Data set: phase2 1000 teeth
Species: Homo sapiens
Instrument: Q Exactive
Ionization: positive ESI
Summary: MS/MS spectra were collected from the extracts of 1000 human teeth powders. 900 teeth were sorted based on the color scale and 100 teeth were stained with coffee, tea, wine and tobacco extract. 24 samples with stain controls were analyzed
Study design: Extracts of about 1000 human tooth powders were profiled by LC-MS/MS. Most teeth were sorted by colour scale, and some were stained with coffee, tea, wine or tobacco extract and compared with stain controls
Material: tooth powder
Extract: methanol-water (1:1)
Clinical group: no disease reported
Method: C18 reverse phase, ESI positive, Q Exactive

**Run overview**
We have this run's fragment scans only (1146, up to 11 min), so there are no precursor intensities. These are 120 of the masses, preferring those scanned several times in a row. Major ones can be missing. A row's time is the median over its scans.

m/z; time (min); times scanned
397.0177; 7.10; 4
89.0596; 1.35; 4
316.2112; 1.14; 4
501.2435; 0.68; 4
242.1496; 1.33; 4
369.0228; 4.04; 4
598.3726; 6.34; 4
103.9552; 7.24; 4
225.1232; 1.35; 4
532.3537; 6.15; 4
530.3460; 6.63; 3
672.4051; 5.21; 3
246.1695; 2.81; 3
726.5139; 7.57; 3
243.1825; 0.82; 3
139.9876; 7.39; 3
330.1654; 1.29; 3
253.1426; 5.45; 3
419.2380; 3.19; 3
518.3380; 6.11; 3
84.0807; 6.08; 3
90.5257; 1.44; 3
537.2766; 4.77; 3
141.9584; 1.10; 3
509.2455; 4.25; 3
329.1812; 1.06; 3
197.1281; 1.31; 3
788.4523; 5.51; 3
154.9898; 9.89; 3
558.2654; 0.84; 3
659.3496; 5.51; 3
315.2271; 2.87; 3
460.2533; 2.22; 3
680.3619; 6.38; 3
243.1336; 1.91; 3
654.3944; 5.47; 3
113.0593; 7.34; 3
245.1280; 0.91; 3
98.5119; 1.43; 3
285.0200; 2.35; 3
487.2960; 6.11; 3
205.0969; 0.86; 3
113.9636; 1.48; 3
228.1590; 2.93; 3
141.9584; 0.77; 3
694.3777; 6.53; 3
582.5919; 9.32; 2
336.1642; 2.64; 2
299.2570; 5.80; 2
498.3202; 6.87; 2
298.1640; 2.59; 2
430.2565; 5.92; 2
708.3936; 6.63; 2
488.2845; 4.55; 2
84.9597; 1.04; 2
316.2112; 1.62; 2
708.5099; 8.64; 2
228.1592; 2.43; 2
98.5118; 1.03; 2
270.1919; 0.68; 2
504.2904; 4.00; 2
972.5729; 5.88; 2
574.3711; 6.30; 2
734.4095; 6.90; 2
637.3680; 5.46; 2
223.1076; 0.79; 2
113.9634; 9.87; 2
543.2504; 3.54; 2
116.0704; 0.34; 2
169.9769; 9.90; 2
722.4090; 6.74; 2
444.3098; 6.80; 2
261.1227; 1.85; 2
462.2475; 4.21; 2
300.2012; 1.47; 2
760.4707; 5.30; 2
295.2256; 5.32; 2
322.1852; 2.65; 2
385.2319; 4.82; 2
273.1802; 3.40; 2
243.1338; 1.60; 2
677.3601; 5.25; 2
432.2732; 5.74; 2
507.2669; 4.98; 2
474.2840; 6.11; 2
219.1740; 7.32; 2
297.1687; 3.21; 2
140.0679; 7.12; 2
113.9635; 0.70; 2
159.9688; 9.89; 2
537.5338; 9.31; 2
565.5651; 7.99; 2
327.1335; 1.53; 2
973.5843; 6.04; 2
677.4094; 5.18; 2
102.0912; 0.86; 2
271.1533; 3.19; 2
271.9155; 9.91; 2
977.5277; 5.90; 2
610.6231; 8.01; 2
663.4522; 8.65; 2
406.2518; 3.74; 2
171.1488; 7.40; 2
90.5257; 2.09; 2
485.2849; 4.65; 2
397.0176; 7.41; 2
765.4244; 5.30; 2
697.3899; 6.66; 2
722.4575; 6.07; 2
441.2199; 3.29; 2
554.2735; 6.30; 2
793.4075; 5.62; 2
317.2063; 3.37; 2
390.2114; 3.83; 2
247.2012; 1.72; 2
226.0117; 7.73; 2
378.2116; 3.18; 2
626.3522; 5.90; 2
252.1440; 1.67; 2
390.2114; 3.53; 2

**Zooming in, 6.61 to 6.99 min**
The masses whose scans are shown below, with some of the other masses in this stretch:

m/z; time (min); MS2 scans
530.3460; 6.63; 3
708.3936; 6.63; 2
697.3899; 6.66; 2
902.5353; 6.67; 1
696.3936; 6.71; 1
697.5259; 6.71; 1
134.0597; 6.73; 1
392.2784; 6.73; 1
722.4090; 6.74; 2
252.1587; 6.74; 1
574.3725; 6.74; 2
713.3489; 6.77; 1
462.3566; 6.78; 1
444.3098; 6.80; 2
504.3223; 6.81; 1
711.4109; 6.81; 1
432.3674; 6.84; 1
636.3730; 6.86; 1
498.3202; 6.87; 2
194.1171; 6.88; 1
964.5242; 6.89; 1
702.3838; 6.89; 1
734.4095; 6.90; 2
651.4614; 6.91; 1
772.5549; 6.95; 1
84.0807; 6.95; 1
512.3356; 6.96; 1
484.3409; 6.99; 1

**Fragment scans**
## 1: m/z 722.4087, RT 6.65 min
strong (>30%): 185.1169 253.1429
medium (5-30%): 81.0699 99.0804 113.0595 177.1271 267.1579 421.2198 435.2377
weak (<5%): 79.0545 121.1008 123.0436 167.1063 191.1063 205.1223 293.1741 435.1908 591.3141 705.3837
Fragments with one fitting formula: 113.0595 C6H9O2+, 99.0804 C6H11O+, 81.0699 C6H9+. Tentative formulas, best first: C38H60NO12+, score 0.77. If right, neutral C38H56O12, [M+NH4]+.

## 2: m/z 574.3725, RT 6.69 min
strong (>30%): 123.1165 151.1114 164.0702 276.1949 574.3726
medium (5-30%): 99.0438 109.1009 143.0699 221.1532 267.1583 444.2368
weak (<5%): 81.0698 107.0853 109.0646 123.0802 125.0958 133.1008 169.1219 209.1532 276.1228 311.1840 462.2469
Fragment formulas: 276.1949 C17H26NO2+, 164.0702 C9H10NO2+, 151.1114 C10H15O+, 123.1165 C9H15+. C33H52NO7+; most likely C33H51NO7 as [M+H]+. No structure assigned.

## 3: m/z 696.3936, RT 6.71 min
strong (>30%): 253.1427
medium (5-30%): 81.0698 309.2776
Assigned product ions: 309.2776 C20H37O2+, 253.1427 C14H21O4+, 81.0698 C6H9+. Tentative composition C36H58NO12+.

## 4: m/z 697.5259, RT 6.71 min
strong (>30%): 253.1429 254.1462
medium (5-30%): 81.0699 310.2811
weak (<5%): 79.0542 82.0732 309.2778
Tentative composition C36H74NO11+. The selected precursor is its M+1 isotope peak.

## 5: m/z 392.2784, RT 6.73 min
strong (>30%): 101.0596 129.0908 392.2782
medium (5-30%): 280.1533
Assigned ions: 280.1533 C15H22NO4+, 129.0908 C7H13O2+, 101.0596 C5H9O2+. C23H38NO4+ fits the precursor's mass; [M+H]+ of C23H37NO4. Structure not assigned.

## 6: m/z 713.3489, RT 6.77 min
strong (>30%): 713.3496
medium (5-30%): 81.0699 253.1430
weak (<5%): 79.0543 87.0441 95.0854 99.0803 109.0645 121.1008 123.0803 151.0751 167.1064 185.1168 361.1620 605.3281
Fragments with one fitting formula: 123.0803 C8H11O+, 99.0803 C6H11O+, 95.0854 C7H11+, 81.0699 C6H9+, 79.0543 C6H7+. Tentative formulas, best first: C32H58O15P+, score 0.42; C37H54NaO12+, score 0.32.

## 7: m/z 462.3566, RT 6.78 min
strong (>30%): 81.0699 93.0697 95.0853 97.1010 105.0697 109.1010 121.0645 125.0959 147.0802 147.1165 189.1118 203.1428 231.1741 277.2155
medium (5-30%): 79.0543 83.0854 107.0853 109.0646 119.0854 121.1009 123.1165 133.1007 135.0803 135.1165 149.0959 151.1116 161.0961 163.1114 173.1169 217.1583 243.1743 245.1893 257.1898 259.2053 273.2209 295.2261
Fragments with one fitting formula: 147.1165 C11H15+, 125.0959 C8H13O+, 109.1010 C8H13+, 97.1010 C7H13+, 81.0699 C6H9+. Tentative formulas, best first: C28H48NO4+, score 0.89. If right, neutral C28H47NO4, [M+H]+.

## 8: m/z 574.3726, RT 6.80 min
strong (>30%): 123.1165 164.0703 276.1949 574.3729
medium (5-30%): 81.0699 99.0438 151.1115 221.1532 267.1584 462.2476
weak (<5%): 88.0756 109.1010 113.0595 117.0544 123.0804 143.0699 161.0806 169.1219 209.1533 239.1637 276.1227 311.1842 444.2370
Fragments: 276.1949 C17H26NO2+, 164.0703 C9H10NO2+, 123.1165 C9H15+. C33H52NO7+; most likely C33H51NO7 as [M+H]+. No structure assigned.

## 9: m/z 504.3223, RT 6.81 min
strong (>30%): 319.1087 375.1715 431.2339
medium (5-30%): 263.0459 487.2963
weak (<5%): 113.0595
Precursor loses NH3 to 487.2963. Tentatively CC(C)(C)c1cc2c(c(C(C)(C)C)c1)OP(=O)(O)Oc1c(cc(C(C)(C)C)cc1C(C)(C)C)C2 (C29H43O4P, [M+NH4]+).
Ranked candidates for C29H43O4P [M+NH4]+:
- CC(C)(C)c1cc2c(c(C(C)(C)C)c1)OP(=O)(O)Oc1c(cc(C(C)(C)C)cc1C(C)(C)C)C2: 0.63
- none of these: 0.37

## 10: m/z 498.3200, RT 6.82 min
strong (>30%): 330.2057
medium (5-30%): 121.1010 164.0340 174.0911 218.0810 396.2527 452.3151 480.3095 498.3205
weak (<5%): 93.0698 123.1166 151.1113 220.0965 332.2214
Assigned ions: 330.2057 C20H28NO3+, 218.0810 C12H12NO3+, 174.0911 C11H12NO+, 121.1010 C9H13+. Composition C30H44NO5+; not identified further.

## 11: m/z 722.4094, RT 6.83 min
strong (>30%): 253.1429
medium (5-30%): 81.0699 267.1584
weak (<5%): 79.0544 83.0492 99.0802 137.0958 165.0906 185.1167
Tentative formulas, best first: C38H60NO12+, score 0.58. Assuming C38H60NO12+: peaks explained: 267.1584 C15H23O4+, 253.1429 C14H21O4+, 81.0699 C6H9+.

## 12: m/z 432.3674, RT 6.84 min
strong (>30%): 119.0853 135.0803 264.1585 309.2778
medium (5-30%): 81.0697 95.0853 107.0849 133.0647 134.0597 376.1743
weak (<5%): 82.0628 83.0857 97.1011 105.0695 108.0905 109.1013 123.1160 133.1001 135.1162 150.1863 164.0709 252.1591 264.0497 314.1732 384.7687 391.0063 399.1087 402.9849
Fragments: 135.0803 C9H11O+, 119.0853 C9H11+, 95.0853 C7H11+. C24H50NO5+; most likely C24H46O5 as [M+NH4]+. No structure assigned. Much of the strong signal is not assigned to this ion.

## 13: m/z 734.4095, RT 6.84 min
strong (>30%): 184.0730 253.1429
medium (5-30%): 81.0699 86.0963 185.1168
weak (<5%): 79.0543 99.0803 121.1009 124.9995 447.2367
Tentative formulas, best first: C39H60NO12+, score 0.53. Assuming C39H60NO12+: fragments: 253.1429 C14H21O4+, 185.1168 C10H17O3+, 121.1009 C9H13+, 81.0699 C6H9+.

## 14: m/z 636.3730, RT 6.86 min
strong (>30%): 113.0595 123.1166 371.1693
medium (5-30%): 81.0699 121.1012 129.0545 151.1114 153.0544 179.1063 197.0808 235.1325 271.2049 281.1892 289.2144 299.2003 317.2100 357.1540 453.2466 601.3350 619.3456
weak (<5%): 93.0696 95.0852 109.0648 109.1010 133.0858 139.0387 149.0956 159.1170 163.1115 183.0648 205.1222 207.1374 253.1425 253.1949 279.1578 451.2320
Precursor loses NH3 to 619.3456. Peaks explained: 123.1166 C9H15+, 113.0595 C6H9O2+. C34H54NO10+; most likely C34H50O10 as [M+NH4]+. No structure assigned.

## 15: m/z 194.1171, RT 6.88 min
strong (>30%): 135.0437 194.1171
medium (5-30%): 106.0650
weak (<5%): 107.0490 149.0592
Precursor loses C3H9N to 135.0437. Fragment formulas: 135.0437 C8H7O2+, 106.0650 C7H8N+. Tentatively 2-phenyl-2-(propylamino)acetic acid, CCCNC(C(=O)O)c1ccccc1 (C11H15NO2, [M+H]+).
Ranked candidates for C11H15NO2 [M+H]+:
- 2-phenyl-2-(propylamino)acetic acid, CCCNC(C(=O)O)c1ccccc1: 0.52
- 2-phenyl-2-(propan-2-ylamino)acetic acid, CC(C)NC(C(=O)O)c1ccccc1: 0.04
- none of these: 0.44

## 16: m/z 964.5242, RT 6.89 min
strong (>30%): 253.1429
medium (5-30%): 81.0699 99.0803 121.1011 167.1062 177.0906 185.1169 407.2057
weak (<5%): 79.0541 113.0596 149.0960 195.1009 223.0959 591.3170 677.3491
Fragments with one fitting formula: 121.1011 C9H13+, 99.0803 C6H11O+, 81.0699 C6H9+.

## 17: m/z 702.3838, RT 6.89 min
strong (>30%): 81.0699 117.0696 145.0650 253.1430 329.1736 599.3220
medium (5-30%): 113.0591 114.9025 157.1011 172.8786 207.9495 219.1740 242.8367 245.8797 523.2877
Fragments with one fitting formula: 157.1011 C12H13+, 117.0696 C9H9+, 81.0699 C6H9+. Tentative formulas, best first: C38H56NO11+, score 0.48.

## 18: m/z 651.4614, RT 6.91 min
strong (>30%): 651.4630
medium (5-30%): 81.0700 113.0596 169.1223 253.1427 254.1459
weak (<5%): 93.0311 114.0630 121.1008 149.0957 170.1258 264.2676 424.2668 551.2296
Fragments with one fitting formula: 169.1223 C10H17O2+, 121.1008 C9H13+, 113.0596 C6H9O2+, 81.0700 C6H9+.

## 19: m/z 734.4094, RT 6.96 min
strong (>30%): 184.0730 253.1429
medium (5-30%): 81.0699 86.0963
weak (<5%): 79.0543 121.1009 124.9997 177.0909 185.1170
Tentative formulas, best first: C39H60NO12+, score 0.54. Assuming C39H60NO12+: fragments: 253.1429 C14H21O4+, 185.1170 C10H17O3+, 177.0909 C11H13O2+, 86.0963 C5H12N+, 81.0699 C6H9+.

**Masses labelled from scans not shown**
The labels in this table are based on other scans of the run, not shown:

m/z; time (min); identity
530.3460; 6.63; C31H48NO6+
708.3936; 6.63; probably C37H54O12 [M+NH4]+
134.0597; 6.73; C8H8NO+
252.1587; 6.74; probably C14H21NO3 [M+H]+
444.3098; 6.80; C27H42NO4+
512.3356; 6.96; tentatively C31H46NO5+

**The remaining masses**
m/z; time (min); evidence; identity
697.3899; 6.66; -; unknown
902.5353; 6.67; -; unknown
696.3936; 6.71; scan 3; tentatively C36H58NO12+
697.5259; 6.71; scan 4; perhaps an isotope peak of C36H74NO11+
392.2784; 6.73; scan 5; probably C23H37NO4 [M+H]+
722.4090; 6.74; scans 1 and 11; unknown
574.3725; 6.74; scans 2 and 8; probably C33H51NO7 [M+H]+
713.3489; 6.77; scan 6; unknown
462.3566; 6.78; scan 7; unknown
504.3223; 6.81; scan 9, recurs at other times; tentatively CC(C)(C)c1cc2c(c(C(C)(C)C)c1)OP(=O)(O)Oc1c(cc(C(C)(C)C)cc1C(C)(C)C)C2, C29H43O4P [M+NH4]+, usually a lab contaminant (perhaps background, or a peak's tail)
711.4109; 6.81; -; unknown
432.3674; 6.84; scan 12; probably C24H46O5 [M+NH4]+ (the spectrum may be mixed)
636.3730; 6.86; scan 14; probably C34H50O10 [M+NH4]+
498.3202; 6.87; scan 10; C30H44NO5+
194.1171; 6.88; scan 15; tentatively 2-phenyl-2-(propylamino)acetic acid, C11H15NO2 [M+H]+
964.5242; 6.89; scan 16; unknown
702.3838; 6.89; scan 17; unknown
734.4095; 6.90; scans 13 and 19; unknown
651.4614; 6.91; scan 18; unknown
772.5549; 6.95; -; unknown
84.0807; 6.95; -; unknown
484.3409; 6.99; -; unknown